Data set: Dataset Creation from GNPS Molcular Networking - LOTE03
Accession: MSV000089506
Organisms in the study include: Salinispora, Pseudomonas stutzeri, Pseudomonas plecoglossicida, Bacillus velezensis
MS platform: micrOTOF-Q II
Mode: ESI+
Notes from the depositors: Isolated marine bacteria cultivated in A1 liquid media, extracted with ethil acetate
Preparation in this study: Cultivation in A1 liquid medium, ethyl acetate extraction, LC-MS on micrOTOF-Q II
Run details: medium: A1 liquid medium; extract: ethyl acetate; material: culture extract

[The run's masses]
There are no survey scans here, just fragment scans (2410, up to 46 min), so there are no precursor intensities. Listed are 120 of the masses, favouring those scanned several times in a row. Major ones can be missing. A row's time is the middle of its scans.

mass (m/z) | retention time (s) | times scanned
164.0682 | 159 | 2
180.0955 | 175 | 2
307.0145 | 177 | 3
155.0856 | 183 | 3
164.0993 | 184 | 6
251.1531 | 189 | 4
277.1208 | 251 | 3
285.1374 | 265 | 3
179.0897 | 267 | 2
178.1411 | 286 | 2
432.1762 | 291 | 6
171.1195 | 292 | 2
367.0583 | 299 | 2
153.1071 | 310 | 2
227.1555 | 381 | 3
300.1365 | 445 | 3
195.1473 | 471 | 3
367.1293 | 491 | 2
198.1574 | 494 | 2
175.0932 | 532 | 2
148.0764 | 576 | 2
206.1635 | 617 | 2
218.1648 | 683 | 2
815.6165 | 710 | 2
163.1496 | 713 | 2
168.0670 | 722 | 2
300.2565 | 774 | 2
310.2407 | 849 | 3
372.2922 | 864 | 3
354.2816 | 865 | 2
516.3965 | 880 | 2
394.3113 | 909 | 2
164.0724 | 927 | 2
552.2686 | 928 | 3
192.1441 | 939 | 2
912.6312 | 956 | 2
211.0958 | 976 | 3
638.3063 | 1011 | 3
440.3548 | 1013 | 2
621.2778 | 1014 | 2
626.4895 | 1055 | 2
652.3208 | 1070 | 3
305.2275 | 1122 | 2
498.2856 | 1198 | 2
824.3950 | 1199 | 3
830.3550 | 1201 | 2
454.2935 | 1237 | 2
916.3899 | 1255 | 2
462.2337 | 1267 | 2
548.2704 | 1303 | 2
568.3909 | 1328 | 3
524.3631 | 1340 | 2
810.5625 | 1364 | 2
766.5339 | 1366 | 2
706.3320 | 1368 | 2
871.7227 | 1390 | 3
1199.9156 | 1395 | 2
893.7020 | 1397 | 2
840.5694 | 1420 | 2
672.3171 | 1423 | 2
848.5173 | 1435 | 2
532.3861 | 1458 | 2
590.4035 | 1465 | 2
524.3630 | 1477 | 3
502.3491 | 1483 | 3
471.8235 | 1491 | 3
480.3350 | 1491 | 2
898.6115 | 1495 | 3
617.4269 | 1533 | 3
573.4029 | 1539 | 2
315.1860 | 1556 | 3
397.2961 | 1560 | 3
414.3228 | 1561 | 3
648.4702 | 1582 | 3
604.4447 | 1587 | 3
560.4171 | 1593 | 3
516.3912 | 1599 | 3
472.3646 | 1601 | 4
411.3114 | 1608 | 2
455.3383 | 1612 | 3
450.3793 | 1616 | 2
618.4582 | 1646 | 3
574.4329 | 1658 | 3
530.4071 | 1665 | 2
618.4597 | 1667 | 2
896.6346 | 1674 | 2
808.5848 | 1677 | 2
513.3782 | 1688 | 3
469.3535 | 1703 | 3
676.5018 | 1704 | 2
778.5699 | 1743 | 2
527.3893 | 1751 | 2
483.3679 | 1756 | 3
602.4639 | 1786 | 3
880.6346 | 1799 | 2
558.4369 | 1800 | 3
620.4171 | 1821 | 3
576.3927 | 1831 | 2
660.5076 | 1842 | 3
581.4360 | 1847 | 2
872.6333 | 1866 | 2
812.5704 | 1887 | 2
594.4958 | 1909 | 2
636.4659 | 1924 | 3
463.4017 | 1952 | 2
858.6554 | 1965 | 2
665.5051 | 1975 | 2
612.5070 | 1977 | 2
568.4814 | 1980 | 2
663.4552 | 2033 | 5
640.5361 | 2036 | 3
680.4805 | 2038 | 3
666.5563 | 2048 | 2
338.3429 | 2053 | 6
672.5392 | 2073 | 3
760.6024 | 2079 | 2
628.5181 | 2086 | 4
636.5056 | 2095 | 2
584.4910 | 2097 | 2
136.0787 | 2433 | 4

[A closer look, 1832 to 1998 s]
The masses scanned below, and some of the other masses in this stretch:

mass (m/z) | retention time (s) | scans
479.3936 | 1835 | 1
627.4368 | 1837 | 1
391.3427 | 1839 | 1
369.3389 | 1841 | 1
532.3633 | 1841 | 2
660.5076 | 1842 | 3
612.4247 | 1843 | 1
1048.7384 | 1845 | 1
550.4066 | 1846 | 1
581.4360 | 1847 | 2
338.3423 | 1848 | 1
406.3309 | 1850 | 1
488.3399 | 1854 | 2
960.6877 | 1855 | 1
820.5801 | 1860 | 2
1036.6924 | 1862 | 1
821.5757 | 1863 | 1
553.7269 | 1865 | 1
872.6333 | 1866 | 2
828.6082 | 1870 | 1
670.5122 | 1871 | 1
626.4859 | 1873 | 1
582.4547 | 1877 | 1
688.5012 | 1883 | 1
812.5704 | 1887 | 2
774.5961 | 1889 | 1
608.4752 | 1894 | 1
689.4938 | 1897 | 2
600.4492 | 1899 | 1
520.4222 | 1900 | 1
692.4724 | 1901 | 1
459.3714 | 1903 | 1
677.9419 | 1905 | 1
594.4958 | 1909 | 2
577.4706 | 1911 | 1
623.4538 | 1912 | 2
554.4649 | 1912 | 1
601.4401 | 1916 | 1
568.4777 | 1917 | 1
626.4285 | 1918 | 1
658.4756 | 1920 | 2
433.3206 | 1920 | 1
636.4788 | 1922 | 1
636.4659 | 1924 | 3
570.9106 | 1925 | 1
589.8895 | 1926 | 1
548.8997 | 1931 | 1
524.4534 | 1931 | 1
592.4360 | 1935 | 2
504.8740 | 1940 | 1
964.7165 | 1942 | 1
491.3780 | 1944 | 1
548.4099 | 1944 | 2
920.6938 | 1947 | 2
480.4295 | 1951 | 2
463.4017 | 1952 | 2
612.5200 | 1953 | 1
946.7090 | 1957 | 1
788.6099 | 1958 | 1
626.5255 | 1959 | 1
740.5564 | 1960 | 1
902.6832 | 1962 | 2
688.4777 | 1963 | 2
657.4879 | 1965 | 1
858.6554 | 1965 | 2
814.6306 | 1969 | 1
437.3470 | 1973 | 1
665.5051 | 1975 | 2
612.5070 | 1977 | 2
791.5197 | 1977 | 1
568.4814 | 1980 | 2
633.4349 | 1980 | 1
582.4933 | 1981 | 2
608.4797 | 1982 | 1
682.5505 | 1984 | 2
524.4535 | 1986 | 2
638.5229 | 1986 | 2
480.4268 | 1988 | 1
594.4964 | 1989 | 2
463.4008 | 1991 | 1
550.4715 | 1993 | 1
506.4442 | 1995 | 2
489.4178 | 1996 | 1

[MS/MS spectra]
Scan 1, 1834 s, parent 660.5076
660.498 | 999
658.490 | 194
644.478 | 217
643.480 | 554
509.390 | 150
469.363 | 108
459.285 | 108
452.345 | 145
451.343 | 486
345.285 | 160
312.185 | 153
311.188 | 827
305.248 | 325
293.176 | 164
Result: Tentative composition C36H70NO9+.
Assigned peaks:
- m/z 293.176 C17H25O4+
- m/z 305.248 C20H33O2+
- m/z 311.188 C17H27O5+
- m/z 643.480 C36H67O9+ loss of NH3
- m/z 644.478 C35H66NO9+ loss of CH4
- m/z 660.498 C36H70NO9+ (precursor)

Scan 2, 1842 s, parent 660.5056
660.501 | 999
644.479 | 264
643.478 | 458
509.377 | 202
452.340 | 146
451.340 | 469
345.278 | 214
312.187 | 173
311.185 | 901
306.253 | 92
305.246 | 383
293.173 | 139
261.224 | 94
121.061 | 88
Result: Tentative composition C36H70NO9+.
Assigned peaks:
- m/z 261.224 C18H29O+
- m/z 293.173 C17H25O4+
- m/z 305.246 C20H33O2+
- m/z 311.185 C17H27O5+
- m/z 345.278 C23H37O2+
- m/z 643.478 C36H67O9+ loss of NH3
- m/z 644.479 C35H66NO9+ loss of CH4
- m/z 660.501 C36H70NO9+ (precursor)

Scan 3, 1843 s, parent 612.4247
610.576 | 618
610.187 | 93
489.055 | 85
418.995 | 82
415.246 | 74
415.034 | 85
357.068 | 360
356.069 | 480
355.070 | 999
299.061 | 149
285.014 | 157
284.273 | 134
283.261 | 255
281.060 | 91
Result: Reads as siloxane background ion.

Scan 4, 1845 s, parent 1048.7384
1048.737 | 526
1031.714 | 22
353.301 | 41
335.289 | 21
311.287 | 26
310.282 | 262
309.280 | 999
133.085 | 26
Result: Tentative composition C52H106NO19+.
Assigned peaks:
- m/z 309.280 C20H37O2+
- m/z 1048.737 C52H106NO19+ (precursor)
Candidates for C52H102O19 [M+NH4]+, with the chance of each:
- 0.20 CCCCCCCCC=CCCCCCCCC(=O)OCCOCCOCCOCCOCCOCCOCCOCCOCCOCCOCCOCCOCCOCCOCCOCCOCCO (in silico)
- 0.80 none of these

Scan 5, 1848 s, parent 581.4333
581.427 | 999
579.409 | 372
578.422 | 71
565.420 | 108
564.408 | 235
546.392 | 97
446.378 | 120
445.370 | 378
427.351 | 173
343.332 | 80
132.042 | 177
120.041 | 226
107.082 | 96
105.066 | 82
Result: Mass differences fit NH3 to 564.408, H2O + NH3 to 546.392. Tentative formulas, best first: C29H62N2O7P+, score 0.12.

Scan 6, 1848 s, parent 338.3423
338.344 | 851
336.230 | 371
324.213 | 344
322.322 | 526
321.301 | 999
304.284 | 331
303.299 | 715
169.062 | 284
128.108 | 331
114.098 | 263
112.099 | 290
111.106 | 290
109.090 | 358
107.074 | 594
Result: Tentative composition C22H44NO+. A better scan would help confirm this.

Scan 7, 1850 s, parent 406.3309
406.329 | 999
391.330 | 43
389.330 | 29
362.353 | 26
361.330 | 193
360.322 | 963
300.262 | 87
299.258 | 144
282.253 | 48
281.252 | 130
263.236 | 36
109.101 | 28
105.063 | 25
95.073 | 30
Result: Mass differences fit CH2O2 to 360.322. Tentative formulas, best first: C20H44N3O5+, score 0.10.

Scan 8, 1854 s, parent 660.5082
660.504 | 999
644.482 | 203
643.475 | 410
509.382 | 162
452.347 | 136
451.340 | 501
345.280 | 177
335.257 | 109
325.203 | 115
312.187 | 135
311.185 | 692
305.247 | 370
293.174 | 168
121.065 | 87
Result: Tentative composition C36H70NO9+.
Assigned peaks:
- m/z 121.065 C8H9O+
- m/z 293.174 C17H25O4+
- m/z 305.247 C20H33O2+
- m/z 311.185 C17H27O5+
- m/z 325.203 C18H29O5+
- m/z 335.257 C21H35O3+
- m/z 345.280 C23H37O2+
- m/z 643.475 C36H67O9+ loss of NH3
- m/z 660.504 C36H70NO9+ (precursor)

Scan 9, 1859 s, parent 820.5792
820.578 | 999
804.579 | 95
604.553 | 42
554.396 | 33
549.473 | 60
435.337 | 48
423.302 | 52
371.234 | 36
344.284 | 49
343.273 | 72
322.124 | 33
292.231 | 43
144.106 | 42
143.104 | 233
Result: Tentative composition C43H82NO13+.
Assigned peaks:
- m/z 292.231 C18H30NO2+
- m/z 322.124 C23H16NO+
- m/z 344.284 C19H38NO4+
- m/z 371.234 C27H31O+
- m/z 423.302 C32H39+
- m/z 549.473 C31H65O7+
- m/z 554.396 C27H56NO10+
- m/z 820.578 C43H82NO13+ (precursor)

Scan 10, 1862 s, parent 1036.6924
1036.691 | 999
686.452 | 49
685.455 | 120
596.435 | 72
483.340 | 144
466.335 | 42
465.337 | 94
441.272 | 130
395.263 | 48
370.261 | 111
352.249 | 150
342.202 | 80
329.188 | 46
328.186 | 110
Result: [M+H]+ of C53H93N7O13; a weak lead is Pumilacidin B, CC(C)CCCCCCCCCC1CC(=O)NC(CCC(=O)O)C(=O)NC(CC(C)C)C(=O)NC(CC(C)C)C(=O)NC(CC(C)C)C(=O)NC(CC(=O)O)C(=O)NC(CC(C)C)C(=O)NC(C(C)C)C(=O)O1 or something close to it.

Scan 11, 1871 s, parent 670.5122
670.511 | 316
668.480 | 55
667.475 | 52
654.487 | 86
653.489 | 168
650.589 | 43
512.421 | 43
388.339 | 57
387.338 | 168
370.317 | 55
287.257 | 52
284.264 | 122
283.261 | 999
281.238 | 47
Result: [M+NH4]+ of C34H68O11; a weak lead is CCCCCCCCCCCCCCCC(=O)OCCOCCOCCOCCOCCOCCOCCOCCOCCO or something close to it. Likely class: Fatty Acyls. A better scan would help confirm this.
Assigned peaks:
- m/z 283.261 C18H35O2+
- m/z 287.257 C17H35O3+
- m/z 388.339 C22H46NO4+
- m/z 653.489 C34H69O11+ loss of NH3
- m/z 654.487 C33H68NO11+ loss of CH4
- m/z 670.511 C34H72NO11+ (precursor)

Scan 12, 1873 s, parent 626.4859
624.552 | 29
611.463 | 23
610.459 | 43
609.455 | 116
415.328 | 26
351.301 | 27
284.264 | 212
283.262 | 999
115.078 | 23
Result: [M+NH4]+ of C32H64O10; probably CCCCCCCCCCCCCCCC(=O)OCCOCCOCCOCCOCCOCCOCCOCCO or a near isomer.
Assigned peaks:
- m/z 283.262 C18H35O2+
- m/z 609.455 C32H65O10+ loss of NH3

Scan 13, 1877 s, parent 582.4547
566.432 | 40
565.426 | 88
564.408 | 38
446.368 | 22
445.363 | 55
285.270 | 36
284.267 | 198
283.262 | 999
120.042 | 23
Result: [M+NH4]+ of C30H60O9; probably CCCCCCCCCCCCCCCC(=O)OCCOCCOCCOCCOCCOCCOCCO or a near isomer. Likely class: Fatty Acyls.
Assigned peaks:
- m/z 283.262 C18H35O2+
- m/z 565.426 C30H61O9+ loss of NH3

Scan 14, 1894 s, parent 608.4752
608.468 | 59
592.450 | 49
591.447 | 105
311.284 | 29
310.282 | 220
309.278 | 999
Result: Ion C32H66NO9+, likely [M+NH4]+ of C32H62O9; structure open. Likely class: Fatty Acyls.
Assigned peaks:
- m/z 309.278 C20H37O2+
- m/z 591.447 C32H63O9+ loss of NH3
- m/z 608.468 C32H66NO9+ (precursor)
Candidates for C32H62O9 [M+NH4]+, with the chance of each:
- 0.17 CCCCCCCCC=CCCCCCCCC(=O)OCCOCCOCCOCCOCCOCCOCCO (in silico)
- 0.83 none of these

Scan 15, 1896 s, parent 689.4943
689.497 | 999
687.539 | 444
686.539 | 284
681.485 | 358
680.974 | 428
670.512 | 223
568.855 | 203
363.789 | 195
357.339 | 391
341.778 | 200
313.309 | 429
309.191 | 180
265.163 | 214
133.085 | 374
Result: Tentative composition C36H74KO9+.

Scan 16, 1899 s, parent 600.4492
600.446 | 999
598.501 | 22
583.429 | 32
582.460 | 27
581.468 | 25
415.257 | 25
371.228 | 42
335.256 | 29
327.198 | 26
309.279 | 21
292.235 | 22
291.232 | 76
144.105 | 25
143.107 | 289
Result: Tentative composition C33H62NO8+.
Assigned peaks:
- m/z 143.107 C8H15O2+
- m/z 291.232 C19H31O2+
- m/z 309.279 C20H37O2+
- m/z 335.256 C21H35O3+
- m/z 600.446 C33H62NO8+ (precursor)

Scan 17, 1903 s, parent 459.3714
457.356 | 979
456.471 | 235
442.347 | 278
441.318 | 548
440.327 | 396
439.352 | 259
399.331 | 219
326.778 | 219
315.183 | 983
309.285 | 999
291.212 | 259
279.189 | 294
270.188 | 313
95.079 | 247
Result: Mass differences fit NH3 to 442.347.

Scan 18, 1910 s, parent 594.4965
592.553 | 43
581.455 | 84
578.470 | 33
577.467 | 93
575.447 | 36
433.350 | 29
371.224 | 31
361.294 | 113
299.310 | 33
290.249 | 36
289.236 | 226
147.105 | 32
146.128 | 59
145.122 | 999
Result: Ion C32H68NO8+, likely [M+NH4]+ of C32H64O8; structure open. Likely class: Organooxygen compounds.
Assigned peaks:
- m/z 145.122 C8H17O2+
- m/z 289.236 C16H33O4+
- m/z 361.294 C20H41O5+
- m/z 577.467 C32H65O8+ loss of NH3
Candidates for C32H64O8 [M+NH4]+, with the chance of each:
- 0.38 1,6,11,16,21,26,31,36-octaoxacyclotetracontane, C1CCOCCCCOCCCCOCCCCOCCCCOCCCCOCCCCOCCCCOC1
- 0.62 none of these

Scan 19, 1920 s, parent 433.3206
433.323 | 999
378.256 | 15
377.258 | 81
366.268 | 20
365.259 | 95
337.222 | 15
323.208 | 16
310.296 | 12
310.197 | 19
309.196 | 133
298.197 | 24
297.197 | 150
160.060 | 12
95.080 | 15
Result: Mass differences fit C4H8 to 377.258, C5H8 to 365.259.

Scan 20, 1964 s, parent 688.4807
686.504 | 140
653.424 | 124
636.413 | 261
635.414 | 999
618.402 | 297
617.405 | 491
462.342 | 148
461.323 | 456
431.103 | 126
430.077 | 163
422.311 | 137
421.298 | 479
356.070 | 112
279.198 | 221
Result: Tentative formulas, best first: C40H66NO8+, score 0.17.

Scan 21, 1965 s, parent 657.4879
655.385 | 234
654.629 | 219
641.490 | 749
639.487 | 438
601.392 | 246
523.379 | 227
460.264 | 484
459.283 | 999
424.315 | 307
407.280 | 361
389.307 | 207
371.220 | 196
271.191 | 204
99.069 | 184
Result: Tentative formulas, best first: C37H70O7P+, score 0.27.

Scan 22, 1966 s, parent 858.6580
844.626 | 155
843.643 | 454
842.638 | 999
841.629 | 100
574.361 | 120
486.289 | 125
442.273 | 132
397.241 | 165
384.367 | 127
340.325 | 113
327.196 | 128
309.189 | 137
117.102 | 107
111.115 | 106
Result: Mass differences fit NH3 to 841.629. Low-mass fragments fit 117.102 C5H13N2O+, 111.115 C8H15+.

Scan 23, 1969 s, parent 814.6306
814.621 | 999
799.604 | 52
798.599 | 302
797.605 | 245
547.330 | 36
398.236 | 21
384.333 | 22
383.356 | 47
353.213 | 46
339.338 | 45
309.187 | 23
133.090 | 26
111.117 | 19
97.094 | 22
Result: Mass differences fit NH3 to 797.605. Low-mass fragments fit 111.117 C8H15+.

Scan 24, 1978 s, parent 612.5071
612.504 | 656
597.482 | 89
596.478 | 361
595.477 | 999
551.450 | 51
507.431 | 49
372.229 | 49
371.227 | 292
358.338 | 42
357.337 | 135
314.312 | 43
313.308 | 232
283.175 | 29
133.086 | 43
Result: Tentative composition C32H70NO9+. Likely class: Organooxygen compounds.
Assigned peaks:
- m/z 313.308 C20H41O2+
- m/z 371.227 C16H35O9+
- m/z 507.431 C28H59O7+ loss of C4H11NO2
- m/z 551.450 C30H63O8+ loss of C2H7NO
- m/z 595.477 C32H67O9+ loss of NH3
- m/z 612.504 C32H70NO9+ (precursor)

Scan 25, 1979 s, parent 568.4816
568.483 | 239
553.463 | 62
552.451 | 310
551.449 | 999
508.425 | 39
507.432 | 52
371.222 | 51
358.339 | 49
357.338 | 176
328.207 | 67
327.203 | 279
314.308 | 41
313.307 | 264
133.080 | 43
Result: [M+NH4]+ of C30H62O8; a weak lead is CCCCCCCCCCCCCCCCOCCOCCOCCOCCOCCOCCOCCO or something close to it. Likely class: Organooxygen compounds.
Assigned peaks:
- m/z 327.203 C14H31O8+
- m/z 507.432 C28H59O7+ loss of C2H7NO
- m/z 551.449 C30H63O8+ loss of NH3
- m/z 568.483 C30H66NO8+ (precursor)

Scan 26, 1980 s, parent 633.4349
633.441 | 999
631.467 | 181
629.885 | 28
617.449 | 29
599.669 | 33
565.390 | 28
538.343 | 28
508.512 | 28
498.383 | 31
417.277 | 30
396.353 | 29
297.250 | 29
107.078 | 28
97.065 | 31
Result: Tentative composition C32H66KO9+. Another ion of the same compound would help confirm this.

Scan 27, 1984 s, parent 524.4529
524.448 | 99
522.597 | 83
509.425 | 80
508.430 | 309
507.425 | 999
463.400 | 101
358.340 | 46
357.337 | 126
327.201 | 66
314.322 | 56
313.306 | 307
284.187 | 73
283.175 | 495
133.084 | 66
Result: [M+NH4]+ of C28H58O7; a weak lead is CCCCCCCCCCCCCCCCOCCOCCOCCOCCOCCOCCO or something close to it. Likely class: Organooxygen compounds.
Assigned peaks:
- m/z 283.175 C12H27O7+
- m/z 463.400 C26H55O6+ loss of C2H7NO
- m/z 507.425 C28H59O7+ loss of NH3
- m/z 524.448 C28H62NO7+ (precursor)

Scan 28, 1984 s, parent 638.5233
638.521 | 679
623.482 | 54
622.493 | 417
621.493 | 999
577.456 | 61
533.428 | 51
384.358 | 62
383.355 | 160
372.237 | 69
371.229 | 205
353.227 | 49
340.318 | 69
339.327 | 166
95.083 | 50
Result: The ion is C34H72NO9+.
Assigned peaks:
- m/z 339.327 C22H43O2+
- m/z 340.318 C21H42NO2+
- m/z 371.229 C16H35O9+
- m/z 621.493 C34H69O9+ loss of NH3
- m/z 622.493 C33H68NO9+ loss of CH4
- m/z 638.521 C34H72NO9+ (precursor)

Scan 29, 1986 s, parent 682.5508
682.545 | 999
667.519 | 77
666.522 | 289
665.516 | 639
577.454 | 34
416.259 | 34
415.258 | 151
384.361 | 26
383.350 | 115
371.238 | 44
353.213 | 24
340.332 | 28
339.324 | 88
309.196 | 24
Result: Tentative composition C36H76NO10+.
Assigned peaks:
- m/z 339.324 C22H43O2+
- m/z 415.258 C18H39O10+
- m/z 665.516 C36H73O10+ loss of NH3
- m/z 682.545 C36H76NO10+ (precursor)

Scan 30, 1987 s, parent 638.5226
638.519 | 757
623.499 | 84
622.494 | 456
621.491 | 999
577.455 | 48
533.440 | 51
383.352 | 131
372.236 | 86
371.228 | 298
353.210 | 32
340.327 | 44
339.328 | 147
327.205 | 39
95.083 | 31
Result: The ion is C34H72NO9+.
Assigned peaks:
- m/z 339.328 C22H43O2+
- m/z 371.228 C16H35O9+
- m/z 533.440 C30H61O7+ loss of C4H11NO2
- m/z 621.491 C34H69O9+ loss of NH3
- m/z 638.519 C34H72NO9+ (precursor)

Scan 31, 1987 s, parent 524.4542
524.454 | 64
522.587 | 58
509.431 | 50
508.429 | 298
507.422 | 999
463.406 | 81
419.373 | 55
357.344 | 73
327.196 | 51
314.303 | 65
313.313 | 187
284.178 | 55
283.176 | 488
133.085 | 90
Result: [M+NH4]+ of C28H58O7; a weak lead is CCCCCCCCCCCCCCCCOCCOCCOCCOCCOCCOCCO or something close to it. Likely class: Organooxygen compounds.
Assigned peaks:
- m/z 283.176 C12H27O7+
- m/z 419.373 C24H51O5+ loss of C4H11NO2
- m/z 507.422 C28H59O7+ loss of NH3
- m/z 524.454 C28H62NO7+ (precursor)

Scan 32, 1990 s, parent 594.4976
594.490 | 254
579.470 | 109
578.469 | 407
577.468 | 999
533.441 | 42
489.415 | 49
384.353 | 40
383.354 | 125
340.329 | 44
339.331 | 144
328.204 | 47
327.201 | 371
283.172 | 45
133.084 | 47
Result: Tentative composition C32H68NO8+.
Assigned peaks:
- m/z 327.201 C14H31O8+
- m/z 489.415 C28H57O6+ loss of C4H11NO2
- m/z 533.441 C30H61O7+ loss of C2H7NO
- m/z 577.468 C32H65O8+ loss of NH3
- m/z 594.490 C32H68NO8+ (precursor)

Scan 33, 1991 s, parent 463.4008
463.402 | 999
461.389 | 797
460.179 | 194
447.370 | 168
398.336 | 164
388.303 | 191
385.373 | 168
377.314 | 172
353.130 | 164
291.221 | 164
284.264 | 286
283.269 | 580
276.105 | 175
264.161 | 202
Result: Tentative composition C26H55O6+. Another ion of the same compound would help confirm this. Much of the strong signal is not assigned to this ion.

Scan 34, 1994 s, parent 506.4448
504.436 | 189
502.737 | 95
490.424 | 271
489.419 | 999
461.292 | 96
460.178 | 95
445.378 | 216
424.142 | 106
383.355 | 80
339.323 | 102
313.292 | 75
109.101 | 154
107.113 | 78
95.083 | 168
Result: Tentative composition C28H60NO6+. A better scan would help confirm this.
Assigned peaks:
- m/z 109.101 C8H13+
- m/z 489.419 C28H57O6+ loss of NH3

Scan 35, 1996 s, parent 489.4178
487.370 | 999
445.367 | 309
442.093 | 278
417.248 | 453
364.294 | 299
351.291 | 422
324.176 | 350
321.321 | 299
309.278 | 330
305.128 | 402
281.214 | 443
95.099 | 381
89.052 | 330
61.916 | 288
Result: Tentative composition C28H57O6+. Another ion of the same compound would help confirm this. Much of the strong signal is not assigned to this ion.

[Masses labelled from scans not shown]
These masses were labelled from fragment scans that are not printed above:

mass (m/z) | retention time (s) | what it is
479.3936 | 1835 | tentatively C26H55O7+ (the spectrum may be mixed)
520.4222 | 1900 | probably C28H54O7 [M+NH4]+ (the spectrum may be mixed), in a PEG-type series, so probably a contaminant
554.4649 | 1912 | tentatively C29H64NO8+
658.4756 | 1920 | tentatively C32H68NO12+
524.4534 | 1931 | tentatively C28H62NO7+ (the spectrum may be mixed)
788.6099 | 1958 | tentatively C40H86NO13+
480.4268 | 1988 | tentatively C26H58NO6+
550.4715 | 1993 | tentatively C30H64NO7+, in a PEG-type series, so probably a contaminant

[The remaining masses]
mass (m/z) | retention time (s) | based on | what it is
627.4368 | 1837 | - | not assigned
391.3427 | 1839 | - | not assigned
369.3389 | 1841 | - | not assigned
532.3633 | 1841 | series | likely an ethoxylated polymer, one of a series 44.026 Da apart in neutral mass
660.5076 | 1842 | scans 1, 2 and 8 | tentatively C36H70NO9+
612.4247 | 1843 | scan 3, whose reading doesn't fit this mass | not assigned
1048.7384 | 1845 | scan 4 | tentatively C52H106NO19+
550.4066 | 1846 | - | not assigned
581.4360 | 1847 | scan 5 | not assigned
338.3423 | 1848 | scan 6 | tentatively C22H44NO+
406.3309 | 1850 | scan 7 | not assigned
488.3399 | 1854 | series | likely an ethoxylated polymer, one of a series 44.026 Da apart in neutral mass
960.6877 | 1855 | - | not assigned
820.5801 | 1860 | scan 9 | tentatively C43H82NO13+
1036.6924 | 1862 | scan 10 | tentatively Pumilacidin B or an isomer, C53H93N7O13 [M+H]+
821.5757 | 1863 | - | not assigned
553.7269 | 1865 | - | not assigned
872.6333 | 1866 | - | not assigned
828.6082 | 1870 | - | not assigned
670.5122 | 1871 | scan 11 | tentatively CCCCCCCCCCCCCCCC(=O)OCCOCCOCCOCCOCCOCCOCCOCCOCCO or an isomer, C34H68O11 [M+NH4]+, usually a lab contaminant
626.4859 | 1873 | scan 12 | likely CCCCCCCCCCCCCCCC(=O)OCCOCCOCCOCCOCCOCCOCCOCCO or an isomer, C32H64O10 [M+NH4]+, usually a lab contaminant
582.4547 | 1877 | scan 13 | likely CCCCCCCCCCCCCCCC(=O)OCCOCCOCCOCCOCCOCCOCCO or an isomer, C30H60O9 [M+NH4]+, usually a lab contaminant
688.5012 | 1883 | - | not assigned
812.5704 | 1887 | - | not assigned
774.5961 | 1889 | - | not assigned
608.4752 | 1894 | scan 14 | probably C32H62O9 [M+NH4]+, in a PEG-type series, so probably a contaminant
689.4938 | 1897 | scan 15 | tentatively C36H74KO9+, in a PEG-type series, so probably a contaminant
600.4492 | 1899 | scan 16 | tentatively C33H62NO8+
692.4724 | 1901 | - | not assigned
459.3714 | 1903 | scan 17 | not assigned
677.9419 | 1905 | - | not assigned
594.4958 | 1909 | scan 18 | probably C32H64O8 [M+NH4]+, in a PEG-type series, so probably a contaminant
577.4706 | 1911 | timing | probably [M+H]+ of the molecule that gives 594.4958 (C32H64O8), in a PEG-type series, so probably a contaminant
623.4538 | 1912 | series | likely an ethoxylated polymer, one of a series 44.026 Da apart in neutral mass
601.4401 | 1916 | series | likely an ethoxylated polymer, one of a series 44.026 Da apart in neutral mass
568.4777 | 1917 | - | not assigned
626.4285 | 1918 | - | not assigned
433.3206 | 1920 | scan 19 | not assigned
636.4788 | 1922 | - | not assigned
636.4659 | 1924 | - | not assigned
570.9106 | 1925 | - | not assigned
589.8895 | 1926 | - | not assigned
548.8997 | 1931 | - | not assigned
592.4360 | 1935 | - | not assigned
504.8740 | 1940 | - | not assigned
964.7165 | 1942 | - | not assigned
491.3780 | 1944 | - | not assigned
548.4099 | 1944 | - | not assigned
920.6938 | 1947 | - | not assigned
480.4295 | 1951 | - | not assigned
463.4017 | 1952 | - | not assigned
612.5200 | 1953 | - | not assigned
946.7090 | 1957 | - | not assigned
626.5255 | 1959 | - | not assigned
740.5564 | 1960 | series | likely an ethoxylated polymer, one of a series 44.026 Da apart in neutral mass
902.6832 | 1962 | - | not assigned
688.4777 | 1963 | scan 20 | not assigned
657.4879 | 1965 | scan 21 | not assigned
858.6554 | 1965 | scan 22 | not assigned
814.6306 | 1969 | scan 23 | not assigned
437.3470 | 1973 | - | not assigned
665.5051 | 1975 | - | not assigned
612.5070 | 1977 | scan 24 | tentatively C32H70NO9+
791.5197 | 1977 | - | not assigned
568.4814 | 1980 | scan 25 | tentatively CCCCCCCCCCCCCCCCOCCOCCOCCOCCOCCOCCOCCO or an isomer, C30H62O8 [M+NH4]+, usually a lab contaminant
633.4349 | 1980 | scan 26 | tentatively C32H66KO9+
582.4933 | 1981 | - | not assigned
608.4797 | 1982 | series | likely an ethoxylated polymer, one of a series 44.026 Da apart in neutral mass
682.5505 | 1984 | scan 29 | tentatively C36H76NO10+, in a PEG-type series, so probably a contaminant
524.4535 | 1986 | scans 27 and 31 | tentatively CCCCCCCCCCCCCCCCOCCOCCOCCOCCOCCOCCO or an isomer, C28H58O7 [M+NH4]+, usually a lab contaminant
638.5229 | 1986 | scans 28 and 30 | C34H72NO9+, in a PEG-type series, so probably a contaminant
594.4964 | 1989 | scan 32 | tentatively C32H68NO8+, in a PEG-type series, so probably a contaminant
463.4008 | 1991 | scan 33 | tentatively C26H55O6+ (the spectrum may be mixed)
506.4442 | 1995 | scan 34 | tentatively C28H60NO6+, in a PEG-type series, so probably a contaminant
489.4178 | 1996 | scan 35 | tentatively C28H57O6+ (the spectrum may be mixed)

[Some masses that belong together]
- At 1909 s, 2 masses probably come from one molecule, C32H64O8, in a PEG-type series, so probably a contaminant: 594.4958 [M+NH4]+ and 577.4706 [M+H]+.